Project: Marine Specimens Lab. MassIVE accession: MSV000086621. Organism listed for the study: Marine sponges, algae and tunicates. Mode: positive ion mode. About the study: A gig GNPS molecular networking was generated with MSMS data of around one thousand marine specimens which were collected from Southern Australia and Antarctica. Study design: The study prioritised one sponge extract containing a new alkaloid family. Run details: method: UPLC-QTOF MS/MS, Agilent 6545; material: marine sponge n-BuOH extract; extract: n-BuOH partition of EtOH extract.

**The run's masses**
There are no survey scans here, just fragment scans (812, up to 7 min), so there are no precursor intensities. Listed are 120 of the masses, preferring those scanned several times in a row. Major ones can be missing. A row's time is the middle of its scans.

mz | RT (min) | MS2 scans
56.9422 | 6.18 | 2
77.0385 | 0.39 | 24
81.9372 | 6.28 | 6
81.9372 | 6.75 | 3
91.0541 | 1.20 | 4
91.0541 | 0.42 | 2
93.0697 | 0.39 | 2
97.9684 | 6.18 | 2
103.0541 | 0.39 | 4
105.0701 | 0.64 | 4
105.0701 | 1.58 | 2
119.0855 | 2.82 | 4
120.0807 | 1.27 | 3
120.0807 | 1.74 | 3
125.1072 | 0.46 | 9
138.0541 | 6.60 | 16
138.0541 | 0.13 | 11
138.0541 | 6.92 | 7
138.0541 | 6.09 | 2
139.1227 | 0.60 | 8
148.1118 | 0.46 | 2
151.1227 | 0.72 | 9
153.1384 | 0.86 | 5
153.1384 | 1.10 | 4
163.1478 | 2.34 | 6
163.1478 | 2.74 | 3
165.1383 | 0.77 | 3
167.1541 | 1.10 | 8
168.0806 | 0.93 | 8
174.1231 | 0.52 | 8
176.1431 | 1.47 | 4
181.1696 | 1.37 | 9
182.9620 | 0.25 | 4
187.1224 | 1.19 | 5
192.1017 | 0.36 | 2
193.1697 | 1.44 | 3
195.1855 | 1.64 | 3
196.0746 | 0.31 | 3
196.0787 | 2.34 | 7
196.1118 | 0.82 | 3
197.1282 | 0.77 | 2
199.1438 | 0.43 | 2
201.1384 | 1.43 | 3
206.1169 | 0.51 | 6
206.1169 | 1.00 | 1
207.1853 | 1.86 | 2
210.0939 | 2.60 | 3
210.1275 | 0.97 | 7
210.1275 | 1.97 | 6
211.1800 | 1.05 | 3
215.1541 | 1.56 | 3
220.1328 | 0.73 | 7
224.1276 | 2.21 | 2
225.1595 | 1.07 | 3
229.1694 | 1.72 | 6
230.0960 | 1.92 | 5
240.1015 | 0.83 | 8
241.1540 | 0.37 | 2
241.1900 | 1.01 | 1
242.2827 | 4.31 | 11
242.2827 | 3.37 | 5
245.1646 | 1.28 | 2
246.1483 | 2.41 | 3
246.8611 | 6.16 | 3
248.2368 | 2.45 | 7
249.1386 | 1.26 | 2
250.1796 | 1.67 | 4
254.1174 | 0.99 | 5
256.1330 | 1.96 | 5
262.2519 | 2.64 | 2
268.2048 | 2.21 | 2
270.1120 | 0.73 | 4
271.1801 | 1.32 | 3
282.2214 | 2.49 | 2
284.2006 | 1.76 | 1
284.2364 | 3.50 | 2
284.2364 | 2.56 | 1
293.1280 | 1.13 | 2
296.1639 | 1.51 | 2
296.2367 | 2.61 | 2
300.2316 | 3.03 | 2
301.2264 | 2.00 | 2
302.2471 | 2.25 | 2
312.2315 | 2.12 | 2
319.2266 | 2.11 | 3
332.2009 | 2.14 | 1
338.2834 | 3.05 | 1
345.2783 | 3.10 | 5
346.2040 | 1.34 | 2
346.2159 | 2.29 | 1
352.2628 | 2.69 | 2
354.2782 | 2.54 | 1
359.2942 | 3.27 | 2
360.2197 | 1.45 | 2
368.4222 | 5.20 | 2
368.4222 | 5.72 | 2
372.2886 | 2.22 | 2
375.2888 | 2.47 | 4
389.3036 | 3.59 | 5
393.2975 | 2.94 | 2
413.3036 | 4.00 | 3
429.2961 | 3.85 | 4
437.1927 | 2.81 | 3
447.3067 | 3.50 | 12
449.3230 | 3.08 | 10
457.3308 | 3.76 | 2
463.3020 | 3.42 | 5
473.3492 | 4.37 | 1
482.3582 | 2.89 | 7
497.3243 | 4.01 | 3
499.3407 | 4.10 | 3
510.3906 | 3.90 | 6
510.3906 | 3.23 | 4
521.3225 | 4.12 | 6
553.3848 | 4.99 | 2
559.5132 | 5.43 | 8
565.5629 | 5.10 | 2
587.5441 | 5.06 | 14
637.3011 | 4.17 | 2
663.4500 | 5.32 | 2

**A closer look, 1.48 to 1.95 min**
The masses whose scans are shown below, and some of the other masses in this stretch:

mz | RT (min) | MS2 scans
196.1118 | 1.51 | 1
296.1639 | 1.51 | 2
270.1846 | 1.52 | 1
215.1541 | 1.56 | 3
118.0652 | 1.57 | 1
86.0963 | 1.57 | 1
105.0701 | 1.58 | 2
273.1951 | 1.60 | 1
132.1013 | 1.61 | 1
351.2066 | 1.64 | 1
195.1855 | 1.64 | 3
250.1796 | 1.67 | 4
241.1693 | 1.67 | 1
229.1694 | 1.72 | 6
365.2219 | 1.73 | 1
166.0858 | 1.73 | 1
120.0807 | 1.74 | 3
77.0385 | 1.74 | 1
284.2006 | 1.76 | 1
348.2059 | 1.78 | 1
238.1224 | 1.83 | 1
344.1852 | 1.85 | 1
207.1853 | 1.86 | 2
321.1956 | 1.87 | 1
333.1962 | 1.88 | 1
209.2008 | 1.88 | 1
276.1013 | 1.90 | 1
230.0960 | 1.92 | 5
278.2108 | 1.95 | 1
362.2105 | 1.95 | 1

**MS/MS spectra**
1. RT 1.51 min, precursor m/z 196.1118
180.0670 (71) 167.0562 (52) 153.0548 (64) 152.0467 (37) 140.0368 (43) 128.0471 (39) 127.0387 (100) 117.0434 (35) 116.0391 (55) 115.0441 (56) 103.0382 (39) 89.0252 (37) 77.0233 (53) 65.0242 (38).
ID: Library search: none. Formula: undetermined.

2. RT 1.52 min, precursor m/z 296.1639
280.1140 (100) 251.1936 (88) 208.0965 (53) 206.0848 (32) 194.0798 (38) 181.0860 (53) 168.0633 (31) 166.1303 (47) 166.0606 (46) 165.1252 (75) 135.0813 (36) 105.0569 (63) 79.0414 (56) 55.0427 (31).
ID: Best ion formula, uncertain: C19H22NO2+. Some main peaks are unassigned, so the spectrum may be mixed.

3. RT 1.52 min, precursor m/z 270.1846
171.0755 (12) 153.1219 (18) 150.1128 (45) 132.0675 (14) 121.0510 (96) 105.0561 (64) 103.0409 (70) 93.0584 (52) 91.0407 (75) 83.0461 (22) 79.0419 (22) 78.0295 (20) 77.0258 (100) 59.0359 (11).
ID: Best ion formula, uncertain: C18H24NO+. (p = 0.63)

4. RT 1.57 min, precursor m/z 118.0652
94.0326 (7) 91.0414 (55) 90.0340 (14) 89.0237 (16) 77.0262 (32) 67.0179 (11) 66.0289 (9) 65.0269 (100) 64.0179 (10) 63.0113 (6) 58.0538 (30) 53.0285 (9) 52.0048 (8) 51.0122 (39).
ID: The ion is C8H8N+. This scan alone may not settle the call. (p = 0.98).
Fragment ions:
64.0179 = C4H2N+ loss of C4H6
90.0340 = C6H4N+ loss of C2H4

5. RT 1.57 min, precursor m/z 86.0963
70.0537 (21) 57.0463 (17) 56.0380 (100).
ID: The ion is C5H12N+. This scan alone may not settle the call. Some main peaks are unassigned, so the spectrum may be mixed.

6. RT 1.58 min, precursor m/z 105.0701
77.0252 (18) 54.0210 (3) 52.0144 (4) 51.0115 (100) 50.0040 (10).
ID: Best ion formula, uncertain: C8H9+. Some main peaks are unassigned, so the spectrum may be mixed.

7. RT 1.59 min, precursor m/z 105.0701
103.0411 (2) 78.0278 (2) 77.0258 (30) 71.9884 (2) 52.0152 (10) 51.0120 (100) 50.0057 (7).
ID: Best ion formula, uncertain: C8H9+. Some main peaks are unassigned, so the spectrum may be mixed.

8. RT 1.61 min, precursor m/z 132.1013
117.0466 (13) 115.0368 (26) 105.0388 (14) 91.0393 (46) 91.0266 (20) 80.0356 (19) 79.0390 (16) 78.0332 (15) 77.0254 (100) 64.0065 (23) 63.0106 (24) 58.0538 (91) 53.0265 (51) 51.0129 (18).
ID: The ion is C6H14NO2+. Some main peaks are unassigned, so the spectrum may be mixed.

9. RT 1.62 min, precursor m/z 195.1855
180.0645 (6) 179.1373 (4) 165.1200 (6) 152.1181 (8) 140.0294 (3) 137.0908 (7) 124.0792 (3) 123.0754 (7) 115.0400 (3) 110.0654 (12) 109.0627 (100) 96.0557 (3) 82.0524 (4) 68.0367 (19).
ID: Best ion formula, uncertain: C12H23N2+. This scan alone may not settle the call. Some main peaks are unassigned, so the spectrum may be mixed.

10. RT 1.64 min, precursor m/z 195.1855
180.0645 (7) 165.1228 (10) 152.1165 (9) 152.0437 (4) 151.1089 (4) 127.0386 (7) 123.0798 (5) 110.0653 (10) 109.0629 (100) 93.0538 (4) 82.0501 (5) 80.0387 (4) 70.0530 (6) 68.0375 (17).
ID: Best ion formula, uncertain: C12H23N2+. This scan alone may not settle the call. Some main peaks are unassigned, so the spectrum may be mixed.

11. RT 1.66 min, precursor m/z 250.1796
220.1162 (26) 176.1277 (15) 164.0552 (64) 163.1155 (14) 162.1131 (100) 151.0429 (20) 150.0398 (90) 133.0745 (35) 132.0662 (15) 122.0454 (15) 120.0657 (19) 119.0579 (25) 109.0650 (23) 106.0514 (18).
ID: The ion is C15H24NO2+. This scan alone may not settle the call. Some main peaks are unassigned, so the spectrum may be mixed.

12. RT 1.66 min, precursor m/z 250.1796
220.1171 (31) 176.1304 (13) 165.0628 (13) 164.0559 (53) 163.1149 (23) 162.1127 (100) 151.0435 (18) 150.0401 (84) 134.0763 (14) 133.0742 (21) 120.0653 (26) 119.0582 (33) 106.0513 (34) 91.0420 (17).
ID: The ion is C15H24NO2+. This scan alone may not settle the call. Some main peaks are unassigned, so the spectrum may be mixed.

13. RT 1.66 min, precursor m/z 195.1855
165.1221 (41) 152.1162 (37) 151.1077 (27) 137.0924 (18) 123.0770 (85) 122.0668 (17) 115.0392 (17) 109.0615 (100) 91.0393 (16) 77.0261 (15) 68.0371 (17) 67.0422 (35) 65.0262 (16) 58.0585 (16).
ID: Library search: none. Formula: undetermined.

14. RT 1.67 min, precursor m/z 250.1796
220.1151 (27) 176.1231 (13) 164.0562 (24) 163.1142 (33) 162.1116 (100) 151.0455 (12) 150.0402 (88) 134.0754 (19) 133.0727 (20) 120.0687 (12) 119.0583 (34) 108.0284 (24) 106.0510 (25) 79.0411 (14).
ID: The ion is C15H24NO2+. This scan alone may not settle the call. Some main peaks are unassigned, so the spectrum may be mixed.

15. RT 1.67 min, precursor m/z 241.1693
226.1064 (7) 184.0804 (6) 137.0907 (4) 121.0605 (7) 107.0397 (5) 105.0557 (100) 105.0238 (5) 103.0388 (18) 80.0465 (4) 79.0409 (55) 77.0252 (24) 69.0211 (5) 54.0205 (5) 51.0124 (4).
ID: Best ion formula, uncertain: C16H21N2+. This scan alone may not settle the call. (p = 0.81)

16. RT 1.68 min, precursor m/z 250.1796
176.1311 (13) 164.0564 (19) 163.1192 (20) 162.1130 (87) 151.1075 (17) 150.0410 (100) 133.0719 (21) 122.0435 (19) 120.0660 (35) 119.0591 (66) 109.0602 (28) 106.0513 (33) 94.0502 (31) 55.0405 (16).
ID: The ion is C15H24NO2+. This scan alone may not settle the call. Some main peaks are unassigned, so the spectrum may be mixed.

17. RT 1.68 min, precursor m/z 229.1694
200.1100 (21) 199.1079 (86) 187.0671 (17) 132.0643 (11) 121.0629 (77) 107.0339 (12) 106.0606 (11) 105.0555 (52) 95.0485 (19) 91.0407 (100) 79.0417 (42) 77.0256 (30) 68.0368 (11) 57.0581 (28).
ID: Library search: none. Formula: undetermined.

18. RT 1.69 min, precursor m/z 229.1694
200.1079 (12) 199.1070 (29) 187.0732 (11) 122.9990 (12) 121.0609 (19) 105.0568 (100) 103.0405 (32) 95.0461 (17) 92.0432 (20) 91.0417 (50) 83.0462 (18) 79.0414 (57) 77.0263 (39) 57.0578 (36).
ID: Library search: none. Tentative formulas, best first: C15H21N2+ 0.62. The first would be C15H20N2 as [M+H]+.

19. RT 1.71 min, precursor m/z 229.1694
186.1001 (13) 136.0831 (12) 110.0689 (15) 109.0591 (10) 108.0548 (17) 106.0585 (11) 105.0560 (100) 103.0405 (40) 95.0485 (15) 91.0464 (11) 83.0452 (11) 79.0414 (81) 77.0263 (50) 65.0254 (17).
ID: Best ion formula, uncertain: C15H21N2+. (p = 0.58)

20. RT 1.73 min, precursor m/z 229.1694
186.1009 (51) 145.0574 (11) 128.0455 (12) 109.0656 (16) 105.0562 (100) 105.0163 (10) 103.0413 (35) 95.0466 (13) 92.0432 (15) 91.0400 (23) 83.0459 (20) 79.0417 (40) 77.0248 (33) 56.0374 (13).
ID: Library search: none. Formula: undetermined.

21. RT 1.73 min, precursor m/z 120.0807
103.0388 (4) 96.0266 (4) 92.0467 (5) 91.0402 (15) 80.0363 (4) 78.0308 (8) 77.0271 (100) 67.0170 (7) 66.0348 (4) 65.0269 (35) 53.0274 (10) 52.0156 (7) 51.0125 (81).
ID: Best ion formula, uncertain: C8H10N+. (p = 0.66).
Fragment ions:
66.0348 = C4H4N+ loss of C4H6

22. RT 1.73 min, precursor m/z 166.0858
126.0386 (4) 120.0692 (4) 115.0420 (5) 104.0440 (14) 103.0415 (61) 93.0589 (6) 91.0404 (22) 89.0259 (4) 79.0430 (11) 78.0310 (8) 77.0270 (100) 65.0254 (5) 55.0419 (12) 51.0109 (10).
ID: Likely formula C9H11NO2 ([M+H]+, ion C9H12NO2+). (p = 0.85).
Candidates for C9H11NO2 [M+H]+, with the chance of each:
Ethyl 3-aminobenzoate, CCOC(=O)c1cccc(N)c1 12%
Phenylalanine, NC(Cc1ccccc1)C(=O)O 4%
Methacetin, COc1ccc(NC(C)=O)cc1 4%
other 80%

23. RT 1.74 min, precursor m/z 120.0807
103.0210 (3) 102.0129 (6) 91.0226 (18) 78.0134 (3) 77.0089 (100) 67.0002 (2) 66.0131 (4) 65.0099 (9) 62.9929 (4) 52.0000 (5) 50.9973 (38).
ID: The ion is C8H10N+. This scan alone may not settle the call. Some main peaks are unassigned, so the spectrum may be mixed.

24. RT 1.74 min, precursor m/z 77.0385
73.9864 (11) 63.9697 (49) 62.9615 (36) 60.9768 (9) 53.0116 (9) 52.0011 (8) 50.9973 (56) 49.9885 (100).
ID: Best ion formula, uncertain: C6H5+. This scan alone may not settle the call. Some main peaks are unassigned, so the spectrum may be mixed.

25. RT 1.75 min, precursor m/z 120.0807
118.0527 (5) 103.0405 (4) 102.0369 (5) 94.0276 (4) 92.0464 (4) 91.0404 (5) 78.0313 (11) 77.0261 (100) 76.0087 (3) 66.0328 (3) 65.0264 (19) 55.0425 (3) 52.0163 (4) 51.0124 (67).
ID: Best ion formula, uncertain: C8H10N+. (p = 0.66)

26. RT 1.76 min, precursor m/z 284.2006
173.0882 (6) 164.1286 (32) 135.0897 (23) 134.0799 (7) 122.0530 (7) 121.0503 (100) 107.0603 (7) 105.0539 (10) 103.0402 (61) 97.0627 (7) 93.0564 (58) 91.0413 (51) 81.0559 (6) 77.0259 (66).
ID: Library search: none. Formula: undetermined.

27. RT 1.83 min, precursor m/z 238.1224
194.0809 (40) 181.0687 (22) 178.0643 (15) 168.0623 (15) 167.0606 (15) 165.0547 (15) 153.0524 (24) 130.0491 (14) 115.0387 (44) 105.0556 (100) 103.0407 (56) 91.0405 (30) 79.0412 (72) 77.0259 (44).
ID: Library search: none. Formula: undetermined.

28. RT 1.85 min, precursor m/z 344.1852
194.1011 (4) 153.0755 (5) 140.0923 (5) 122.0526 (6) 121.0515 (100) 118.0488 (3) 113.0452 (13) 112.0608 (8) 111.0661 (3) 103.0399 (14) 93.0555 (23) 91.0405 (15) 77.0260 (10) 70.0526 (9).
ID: Best ion formula, uncertain: C20H26NO4+. (p = 0.55).
Fragment ions:
93.0555 = C3H9O3+
103.0399 = C4H7O3+

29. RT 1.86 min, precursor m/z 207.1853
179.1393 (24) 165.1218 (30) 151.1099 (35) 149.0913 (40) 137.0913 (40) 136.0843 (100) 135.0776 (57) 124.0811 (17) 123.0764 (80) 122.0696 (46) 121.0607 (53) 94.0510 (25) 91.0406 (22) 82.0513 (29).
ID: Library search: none. Formula: undetermined.

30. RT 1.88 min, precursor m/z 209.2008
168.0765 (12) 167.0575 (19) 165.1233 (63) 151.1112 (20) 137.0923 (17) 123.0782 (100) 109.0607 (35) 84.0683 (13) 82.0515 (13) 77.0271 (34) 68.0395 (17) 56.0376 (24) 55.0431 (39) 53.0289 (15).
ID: Best ion formula, uncertain: C13H25N2+. This scan alone may not settle the call. Some main peaks are unassigned, so the spectrum may be mixed.

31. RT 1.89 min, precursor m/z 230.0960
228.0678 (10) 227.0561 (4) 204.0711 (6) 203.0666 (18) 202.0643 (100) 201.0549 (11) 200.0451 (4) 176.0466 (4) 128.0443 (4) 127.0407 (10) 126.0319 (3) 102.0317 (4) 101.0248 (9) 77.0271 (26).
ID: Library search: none. Tentative formulas, best first: C17H12N+ 0.78. Neutral losses: C2H4 to 202.0643.

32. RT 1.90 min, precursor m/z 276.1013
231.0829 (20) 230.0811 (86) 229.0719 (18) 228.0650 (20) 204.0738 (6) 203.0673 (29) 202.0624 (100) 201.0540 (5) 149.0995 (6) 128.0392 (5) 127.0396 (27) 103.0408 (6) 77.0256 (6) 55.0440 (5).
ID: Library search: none. Tentative formulas, best first: C15H15FNO3+ 0.25.

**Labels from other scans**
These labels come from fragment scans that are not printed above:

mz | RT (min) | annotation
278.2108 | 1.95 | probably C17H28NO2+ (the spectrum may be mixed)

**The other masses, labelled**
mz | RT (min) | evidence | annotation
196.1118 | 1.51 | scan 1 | not assigned
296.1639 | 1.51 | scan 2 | tentatively C19H22NO2+ (the spectrum may be mixed)
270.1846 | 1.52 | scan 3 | tentatively C18H24NO+
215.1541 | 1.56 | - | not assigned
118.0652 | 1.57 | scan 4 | probably C8H8N+
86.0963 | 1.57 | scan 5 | probably C5H12N+ (the spectrum may be mixed)
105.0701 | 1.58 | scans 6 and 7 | tentatively C8H9+ (the spectrum may be mixed)
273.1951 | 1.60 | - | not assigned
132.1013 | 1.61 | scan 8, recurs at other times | probably C6H14NO2+ (the spectrum may be mixed) (perhaps background, or a peak's tail)
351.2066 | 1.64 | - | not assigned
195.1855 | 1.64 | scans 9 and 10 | tentatively C12H23N2+ (the spectrum may be mixed)
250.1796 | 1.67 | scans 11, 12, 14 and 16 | probably C15H24NO2+ (the spectrum may be mixed)
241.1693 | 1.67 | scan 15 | tentatively C16H21N2+
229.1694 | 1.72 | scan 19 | tentatively C15H21N2+
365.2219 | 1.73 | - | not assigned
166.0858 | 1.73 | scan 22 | probably C9H11NO2 [M+H]+
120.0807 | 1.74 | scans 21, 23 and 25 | tentatively C8H10N+
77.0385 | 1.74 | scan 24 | tentatively C6H5+ (the spectrum may be mixed)
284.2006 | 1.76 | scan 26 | not assigned
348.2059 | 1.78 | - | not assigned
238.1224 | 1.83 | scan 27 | not assigned
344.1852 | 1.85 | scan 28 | tentatively C20H26NO4+
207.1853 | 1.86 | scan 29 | not assigned
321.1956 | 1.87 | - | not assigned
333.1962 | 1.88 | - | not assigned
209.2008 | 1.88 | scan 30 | tentatively C13H25N2+ (the spectrum may be mixed)
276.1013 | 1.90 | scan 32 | not assigned
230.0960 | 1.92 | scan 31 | not assigned
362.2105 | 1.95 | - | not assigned